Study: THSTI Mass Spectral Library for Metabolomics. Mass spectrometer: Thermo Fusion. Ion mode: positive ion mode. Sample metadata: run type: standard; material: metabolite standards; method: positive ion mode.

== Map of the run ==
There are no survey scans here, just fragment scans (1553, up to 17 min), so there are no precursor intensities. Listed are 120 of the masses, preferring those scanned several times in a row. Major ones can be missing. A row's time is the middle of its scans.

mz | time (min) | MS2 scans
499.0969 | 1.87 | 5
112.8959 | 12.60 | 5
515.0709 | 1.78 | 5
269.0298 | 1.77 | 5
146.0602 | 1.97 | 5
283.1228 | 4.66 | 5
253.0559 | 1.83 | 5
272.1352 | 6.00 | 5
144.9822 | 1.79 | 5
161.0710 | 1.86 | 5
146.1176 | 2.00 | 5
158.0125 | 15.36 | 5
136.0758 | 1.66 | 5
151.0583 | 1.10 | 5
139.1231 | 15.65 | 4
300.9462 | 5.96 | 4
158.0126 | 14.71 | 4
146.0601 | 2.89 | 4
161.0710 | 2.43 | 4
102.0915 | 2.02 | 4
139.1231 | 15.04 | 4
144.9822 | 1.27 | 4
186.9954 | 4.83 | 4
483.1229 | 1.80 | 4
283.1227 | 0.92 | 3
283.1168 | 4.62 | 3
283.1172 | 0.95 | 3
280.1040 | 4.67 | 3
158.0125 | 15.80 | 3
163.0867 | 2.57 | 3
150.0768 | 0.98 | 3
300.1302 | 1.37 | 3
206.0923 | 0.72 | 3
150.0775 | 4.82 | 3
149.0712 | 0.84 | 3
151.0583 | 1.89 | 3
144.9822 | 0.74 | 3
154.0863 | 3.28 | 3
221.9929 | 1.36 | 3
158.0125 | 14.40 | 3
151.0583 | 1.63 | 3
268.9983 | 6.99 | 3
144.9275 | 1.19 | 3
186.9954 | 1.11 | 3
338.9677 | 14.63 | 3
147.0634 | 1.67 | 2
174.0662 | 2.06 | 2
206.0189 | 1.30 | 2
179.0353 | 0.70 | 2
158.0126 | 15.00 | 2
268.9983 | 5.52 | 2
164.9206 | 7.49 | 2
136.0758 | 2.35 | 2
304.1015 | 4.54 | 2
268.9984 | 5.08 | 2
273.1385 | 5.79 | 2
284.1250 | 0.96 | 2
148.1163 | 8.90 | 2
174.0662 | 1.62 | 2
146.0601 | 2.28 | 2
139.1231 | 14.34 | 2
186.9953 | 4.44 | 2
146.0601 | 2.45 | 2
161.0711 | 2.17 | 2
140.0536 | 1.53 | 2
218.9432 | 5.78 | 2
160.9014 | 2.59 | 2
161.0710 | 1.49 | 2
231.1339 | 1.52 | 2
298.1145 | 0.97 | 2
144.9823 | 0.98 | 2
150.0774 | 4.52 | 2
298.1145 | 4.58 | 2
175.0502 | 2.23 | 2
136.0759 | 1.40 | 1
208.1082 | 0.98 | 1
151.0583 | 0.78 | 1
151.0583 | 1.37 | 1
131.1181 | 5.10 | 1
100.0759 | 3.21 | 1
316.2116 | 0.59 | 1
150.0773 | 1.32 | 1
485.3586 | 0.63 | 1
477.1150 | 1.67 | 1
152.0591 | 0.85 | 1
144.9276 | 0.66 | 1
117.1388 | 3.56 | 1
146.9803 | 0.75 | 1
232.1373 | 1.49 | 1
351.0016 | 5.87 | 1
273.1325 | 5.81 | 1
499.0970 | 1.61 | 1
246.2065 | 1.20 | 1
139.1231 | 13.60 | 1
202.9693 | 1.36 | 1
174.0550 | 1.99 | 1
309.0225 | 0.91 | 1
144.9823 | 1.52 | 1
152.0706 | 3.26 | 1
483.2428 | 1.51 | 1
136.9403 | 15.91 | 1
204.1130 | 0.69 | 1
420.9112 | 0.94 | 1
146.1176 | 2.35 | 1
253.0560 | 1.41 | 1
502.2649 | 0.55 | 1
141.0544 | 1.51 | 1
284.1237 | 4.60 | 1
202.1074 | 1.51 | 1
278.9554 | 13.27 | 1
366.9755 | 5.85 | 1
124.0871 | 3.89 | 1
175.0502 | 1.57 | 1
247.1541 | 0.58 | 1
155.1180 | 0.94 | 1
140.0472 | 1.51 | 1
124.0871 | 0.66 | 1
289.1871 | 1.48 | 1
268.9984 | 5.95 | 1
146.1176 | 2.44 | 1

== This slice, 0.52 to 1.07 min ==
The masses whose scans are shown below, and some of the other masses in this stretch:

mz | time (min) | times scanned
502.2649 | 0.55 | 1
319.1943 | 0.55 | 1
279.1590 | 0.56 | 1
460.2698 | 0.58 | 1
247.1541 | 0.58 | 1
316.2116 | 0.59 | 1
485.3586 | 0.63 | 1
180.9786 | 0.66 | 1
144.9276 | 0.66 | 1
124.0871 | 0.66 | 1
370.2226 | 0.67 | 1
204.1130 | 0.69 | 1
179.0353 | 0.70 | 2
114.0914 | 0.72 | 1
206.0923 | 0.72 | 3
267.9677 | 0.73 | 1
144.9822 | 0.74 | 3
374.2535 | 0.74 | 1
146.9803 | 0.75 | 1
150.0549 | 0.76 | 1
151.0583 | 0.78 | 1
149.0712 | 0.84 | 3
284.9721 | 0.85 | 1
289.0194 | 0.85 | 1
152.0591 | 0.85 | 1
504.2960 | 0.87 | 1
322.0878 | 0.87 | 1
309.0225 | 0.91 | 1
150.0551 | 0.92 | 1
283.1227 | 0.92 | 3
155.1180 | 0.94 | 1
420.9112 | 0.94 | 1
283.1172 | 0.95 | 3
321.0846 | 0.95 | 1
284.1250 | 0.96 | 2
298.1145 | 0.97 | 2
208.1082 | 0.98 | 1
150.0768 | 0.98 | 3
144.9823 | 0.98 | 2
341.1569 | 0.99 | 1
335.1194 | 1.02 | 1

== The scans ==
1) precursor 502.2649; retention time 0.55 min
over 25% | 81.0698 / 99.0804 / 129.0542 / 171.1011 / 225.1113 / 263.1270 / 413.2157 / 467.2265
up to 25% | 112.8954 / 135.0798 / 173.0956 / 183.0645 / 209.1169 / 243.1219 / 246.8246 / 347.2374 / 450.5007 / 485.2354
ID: Likely formula C24H36O10 ([M+NH4]+, ion C24H40NO10+).
Assigned peaks: 81.0698: C6H9+ | 99.0804: C6H11O+ | 129.0542: C6H9O3+ | 135.0798: C9H11O+ | 171.1011: C9H15O3+ | 173.0956: C12H13O+ | 183.0645: C9H11O4+ | 209.1169: C12H17O3+ | 225.1113: C12H17O4+ | 243.1219: C12H19O5+ | 263.1270: C15H19O4+ | 467.2265: C24H35O9+ loss of H2O + NH3

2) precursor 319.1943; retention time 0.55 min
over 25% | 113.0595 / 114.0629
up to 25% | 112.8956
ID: Ion formula probably C15H28NO6+. The selected precursor is its M+1 isotope peak.

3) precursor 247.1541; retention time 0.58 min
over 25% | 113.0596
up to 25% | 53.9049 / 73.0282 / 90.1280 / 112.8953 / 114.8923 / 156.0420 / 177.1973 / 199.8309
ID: Ion formula probably C12H23O5+.
Ranked candidates for C12H22O5 [M+H]+: 0.11 2-[2-(2-ethoxyethoxy)ethoxy]ethyl 2-methylprop-2-enoate, C=C(C)C(=O)OCCOCCOCCOCC | 0.89 other
Assigned peaks: 73.0282: C3H5O2+ | 113.0596: C6H9O2+

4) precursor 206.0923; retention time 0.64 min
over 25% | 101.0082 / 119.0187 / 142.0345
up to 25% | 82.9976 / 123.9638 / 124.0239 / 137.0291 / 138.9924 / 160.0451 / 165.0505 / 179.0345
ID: Ion formula probably C10H12N3O2+. This ion alone may not settle the call. Some main peaks are unassigned, so the spectrum may be mixed.

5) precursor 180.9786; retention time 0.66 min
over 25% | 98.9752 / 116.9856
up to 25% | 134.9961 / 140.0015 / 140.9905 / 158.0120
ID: Reads as inorganic or metal-containing ion.

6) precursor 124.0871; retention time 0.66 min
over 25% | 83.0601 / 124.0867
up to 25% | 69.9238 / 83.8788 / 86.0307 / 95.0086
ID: Ion formula C6H10N3+; adduct and structure open.

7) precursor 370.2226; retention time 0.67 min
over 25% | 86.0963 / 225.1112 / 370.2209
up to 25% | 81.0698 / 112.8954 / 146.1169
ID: Ion formula probably C19H32NO6+.
Assigned peaks: 81.0698: C6H9+ | 86.0963: C5H12N+ | 146.1169: C7H16NO2+ | 370.2209: C19H32NO6+ (precursor)

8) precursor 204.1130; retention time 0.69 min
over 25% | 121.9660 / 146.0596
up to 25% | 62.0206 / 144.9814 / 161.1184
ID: Likely formula C11H13N3O ([M+H]+, ion C11H14N3O+).
Ranked candidates for C11H13N3O [M+H]+: 0.34 4-Aminoantipyrine, Cc1c(N)c(=O)n(-c2ccccc2)n1C | 0.66 other
Assigned peaks: 146.0596: C9H8NO+ loss of C2H6N2

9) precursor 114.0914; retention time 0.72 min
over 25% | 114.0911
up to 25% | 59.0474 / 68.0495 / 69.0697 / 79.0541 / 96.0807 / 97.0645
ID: Ion formula C6H12NO+; adduct and structure open.
Assigned peaks: 68.0495: C4H6N+ loss of C2H6O | 69.0697: C5H9+ loss of CH3NO | 79.0541: C6H7+ loss of H2O + NH3 | 96.0807: C6H10N+ loss of H2O | 97.0645: C6H9O+ loss of NH3 | 114.0911: C6H12NO+ (precursor)

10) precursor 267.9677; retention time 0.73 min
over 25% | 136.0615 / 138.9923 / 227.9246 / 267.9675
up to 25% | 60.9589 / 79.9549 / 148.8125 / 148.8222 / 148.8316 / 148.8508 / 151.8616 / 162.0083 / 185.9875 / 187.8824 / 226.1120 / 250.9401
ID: Reads as inorganic or metal-containing ion.

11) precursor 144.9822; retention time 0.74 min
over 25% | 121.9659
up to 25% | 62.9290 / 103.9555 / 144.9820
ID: Reads as inorganic or metal-containing ion.

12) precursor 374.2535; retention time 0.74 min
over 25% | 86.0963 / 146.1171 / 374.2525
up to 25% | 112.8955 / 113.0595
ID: Fragments with one fitting formula: 113.0595 C6H9O2+, 86.0963 C5H12N+. Often a marker: 86.0963 (leucine or isoleucine immonium); isomers are possible. Formula: undetermined. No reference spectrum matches.

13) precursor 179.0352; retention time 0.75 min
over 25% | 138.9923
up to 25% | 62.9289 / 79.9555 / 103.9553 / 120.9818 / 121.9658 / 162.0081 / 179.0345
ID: Reads as inorganic or metal-containing ion.

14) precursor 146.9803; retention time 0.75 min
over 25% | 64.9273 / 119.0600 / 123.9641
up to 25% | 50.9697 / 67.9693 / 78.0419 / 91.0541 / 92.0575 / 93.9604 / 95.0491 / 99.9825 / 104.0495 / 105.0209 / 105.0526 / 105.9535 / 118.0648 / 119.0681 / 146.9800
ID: Reads as inorganic or metal-containing ion. A better scan would help confirm this.

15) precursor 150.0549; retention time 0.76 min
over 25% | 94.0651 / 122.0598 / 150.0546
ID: Ion formula C8H8NO2+; adduct and structure open.
Assigned peaks: 94.0651: C6H8N+ loss of C2O2 | 122.0598: C7H8NO+ loss of CO | 150.0546: C8H8NO2+ (precursor)

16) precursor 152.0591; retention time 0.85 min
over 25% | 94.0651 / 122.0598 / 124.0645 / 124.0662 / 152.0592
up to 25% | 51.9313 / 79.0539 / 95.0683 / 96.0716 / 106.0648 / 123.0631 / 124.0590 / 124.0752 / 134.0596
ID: Mass differences fit CO to 124.0645. Fragments with one fitting formula: 122.0598 C7H8NO+, 106.0648 C7H8N+, 94.0651 C6H8N+, 79.0539 C6H7+. Formula: undetermined. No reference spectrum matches.

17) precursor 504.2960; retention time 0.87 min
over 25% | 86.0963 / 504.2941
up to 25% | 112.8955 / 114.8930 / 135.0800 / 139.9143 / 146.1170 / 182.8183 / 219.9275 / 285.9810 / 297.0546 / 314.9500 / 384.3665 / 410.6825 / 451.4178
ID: Fragments with one fitting formula: 135.0800 C9H11O+, 86.0963 C5H12N+. Often a marker: 86.0963 (leucine or isoleucine immonium); isomers are possible. Formula: undetermined. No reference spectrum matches.

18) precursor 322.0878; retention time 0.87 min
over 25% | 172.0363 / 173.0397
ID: Ion formula probably C16H14N2NaO4+. The selected precursor is its M+1 isotope peak.

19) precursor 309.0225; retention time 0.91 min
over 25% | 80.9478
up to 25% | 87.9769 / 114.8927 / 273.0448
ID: Reads as inorganic or metal-containing ion.

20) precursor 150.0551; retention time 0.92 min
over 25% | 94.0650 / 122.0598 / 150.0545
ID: Ion formula C8H8NO2+; adduct and structure open. Likely class: Pyridines and derivatives.
Assigned peaks: 94.0650: C6H8N+ loss of C2O2 | 122.0598: C7H8NO+ loss of CO | 150.0545: C8H8NO2+ (precursor)

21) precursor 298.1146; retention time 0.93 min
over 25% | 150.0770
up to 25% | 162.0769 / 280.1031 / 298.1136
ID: Ion formula C11H16N5O5+; adduct and structure open.

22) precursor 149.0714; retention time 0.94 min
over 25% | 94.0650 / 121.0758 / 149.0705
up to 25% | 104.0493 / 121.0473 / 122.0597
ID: Likely formula C8H8N2O ([M+H]+, ion C8H9N2O+).
Assigned peaks: 94.0650: C6H8N+ loss of C2HNO | 104.0493: C7H6N+ loss of CH3NO | 121.0758: C7H9N2+ loss of CO | 122.0597: C7H8NO+ loss of HCN | 149.0705: C8H9N2O+ (precursor)

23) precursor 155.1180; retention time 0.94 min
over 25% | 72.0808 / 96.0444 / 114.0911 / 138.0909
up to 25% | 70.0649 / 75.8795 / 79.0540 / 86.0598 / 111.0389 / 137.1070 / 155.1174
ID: Ion formula C8H15N2O+; adduct and structure open.
Assigned peaks: 70.0649: C4H8N+ loss of C4H7NO | 72.0808: C4H10N+ loss of C4H5NO | 79.0540: C6H7+ loss of C2H8N2O | 86.0598: C4H8NO+ loss of C4H7N | 96.0444: C5H6NO+ loss of C3H9N | 114.0911: C6H12NO+ loss of C2H3N | 137.1070: C8H13N2+ loss of H2O | 138.0909: C8H12NO+ loss of NH3 | 155.1174: C8H15N2O+ (precursor)

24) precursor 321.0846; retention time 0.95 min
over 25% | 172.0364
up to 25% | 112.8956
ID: Ion formula probably C16H14N2NaO4+.
Assigned peaks: 172.0364: C8H7NNaO2+

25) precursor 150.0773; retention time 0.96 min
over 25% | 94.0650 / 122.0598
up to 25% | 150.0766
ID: Likely formula C6H7N5 ([M+H]+, ion C6H8N5+).

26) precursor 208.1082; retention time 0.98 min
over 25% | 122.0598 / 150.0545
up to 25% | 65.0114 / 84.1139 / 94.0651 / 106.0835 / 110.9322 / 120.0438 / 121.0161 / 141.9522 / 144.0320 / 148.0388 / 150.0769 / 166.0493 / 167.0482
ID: Likely formula C10H13N3O2 ([M+H]+, ion C10H14N3O2+).
Assigned peaks: 94.0651: C6H8N+ | 120.0438: C7H6NO+ loss of C3H8N2O | 122.0598: C7H8NO+ loss of C3H6N2O | 148.0388: C8H6NO2+ loss of C2H8N2 | 150.0545: C8H8NO2+ loss of C2H6N2

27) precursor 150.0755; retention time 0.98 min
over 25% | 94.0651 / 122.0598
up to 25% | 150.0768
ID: Formula: undetermined. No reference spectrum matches.

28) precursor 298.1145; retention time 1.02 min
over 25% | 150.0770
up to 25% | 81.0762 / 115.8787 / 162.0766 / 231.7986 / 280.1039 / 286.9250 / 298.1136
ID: Ion formula C11H16N5O5+; adduct and structure open.
Assigned peaks: 280.1039: C11H14N5O4+ loss of H2O | 298.1136: C11H16N5O5+ (precursor)

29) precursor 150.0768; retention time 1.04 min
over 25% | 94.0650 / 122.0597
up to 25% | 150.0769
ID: Likely formula C6H7N5 ([M+H]+, ion C6H8N5+).
Assigned peaks: 122.0597: C5H6N4+• | 150.0769: C6H8N5+ (precursor)

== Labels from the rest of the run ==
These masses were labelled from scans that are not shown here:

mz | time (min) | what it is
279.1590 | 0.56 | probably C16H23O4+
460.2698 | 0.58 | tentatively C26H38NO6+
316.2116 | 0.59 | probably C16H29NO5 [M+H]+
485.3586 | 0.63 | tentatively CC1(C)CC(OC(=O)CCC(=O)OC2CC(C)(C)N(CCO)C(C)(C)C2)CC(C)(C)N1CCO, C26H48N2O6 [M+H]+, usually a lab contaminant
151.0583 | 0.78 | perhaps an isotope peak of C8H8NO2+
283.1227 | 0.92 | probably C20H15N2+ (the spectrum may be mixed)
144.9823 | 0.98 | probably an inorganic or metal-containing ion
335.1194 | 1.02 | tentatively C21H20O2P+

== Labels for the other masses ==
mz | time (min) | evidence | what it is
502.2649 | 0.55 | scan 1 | probably C24H36O10 [M+NH4]+
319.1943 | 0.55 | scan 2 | perhaps an isotope peak of C15H28NO6+
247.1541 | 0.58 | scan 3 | tentatively C12H23O5+
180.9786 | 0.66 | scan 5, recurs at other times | probably an inorganic or metal-containing ion (perhaps background, or a peak's tail)
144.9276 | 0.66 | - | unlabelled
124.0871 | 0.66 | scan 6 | probably C6H10N3+
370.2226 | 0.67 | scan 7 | tentatively C19H32NO6+
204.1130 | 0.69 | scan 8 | probably C11H13N3O [M+H]+
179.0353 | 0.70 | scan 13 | probably an inorganic or metal-containing ion
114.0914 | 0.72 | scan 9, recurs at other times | C6H12NO+ (perhaps background, or a peak's tail)
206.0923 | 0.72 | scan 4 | tentatively C10H12N3O2+ (the spectrum may be mixed)
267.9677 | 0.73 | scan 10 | probably an inorganic or metal-containing ion
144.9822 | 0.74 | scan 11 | probably an inorganic or metal-containing ion
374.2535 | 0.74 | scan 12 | unlabelled
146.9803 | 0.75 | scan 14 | probably an inorganic or metal-containing ion
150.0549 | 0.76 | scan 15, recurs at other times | C8H8NO2+ (perhaps background, or a peak's tail)
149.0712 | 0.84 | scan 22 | probably C8H8N2O [M+H]+
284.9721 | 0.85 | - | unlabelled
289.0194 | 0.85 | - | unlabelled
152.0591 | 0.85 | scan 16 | unlabelled
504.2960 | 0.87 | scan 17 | unlabelled
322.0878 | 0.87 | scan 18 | perhaps an isotope peak of C16H14N2NaO4+
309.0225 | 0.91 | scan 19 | probably an inorganic or metal-containing ion
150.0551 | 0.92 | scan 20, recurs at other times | C8H8NO2+ (perhaps background, or a peak's tail)
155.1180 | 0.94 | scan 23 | C8H15N2O+
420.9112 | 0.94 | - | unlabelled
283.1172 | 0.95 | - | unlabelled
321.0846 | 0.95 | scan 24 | tentatively C16H14N2NaO4+
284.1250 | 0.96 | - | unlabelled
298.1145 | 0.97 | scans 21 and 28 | C11H16N5O5+
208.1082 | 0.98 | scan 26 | probably C10H13N3O2 [M+H]+
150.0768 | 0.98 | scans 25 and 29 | probably C6H7N5 [M+H]+
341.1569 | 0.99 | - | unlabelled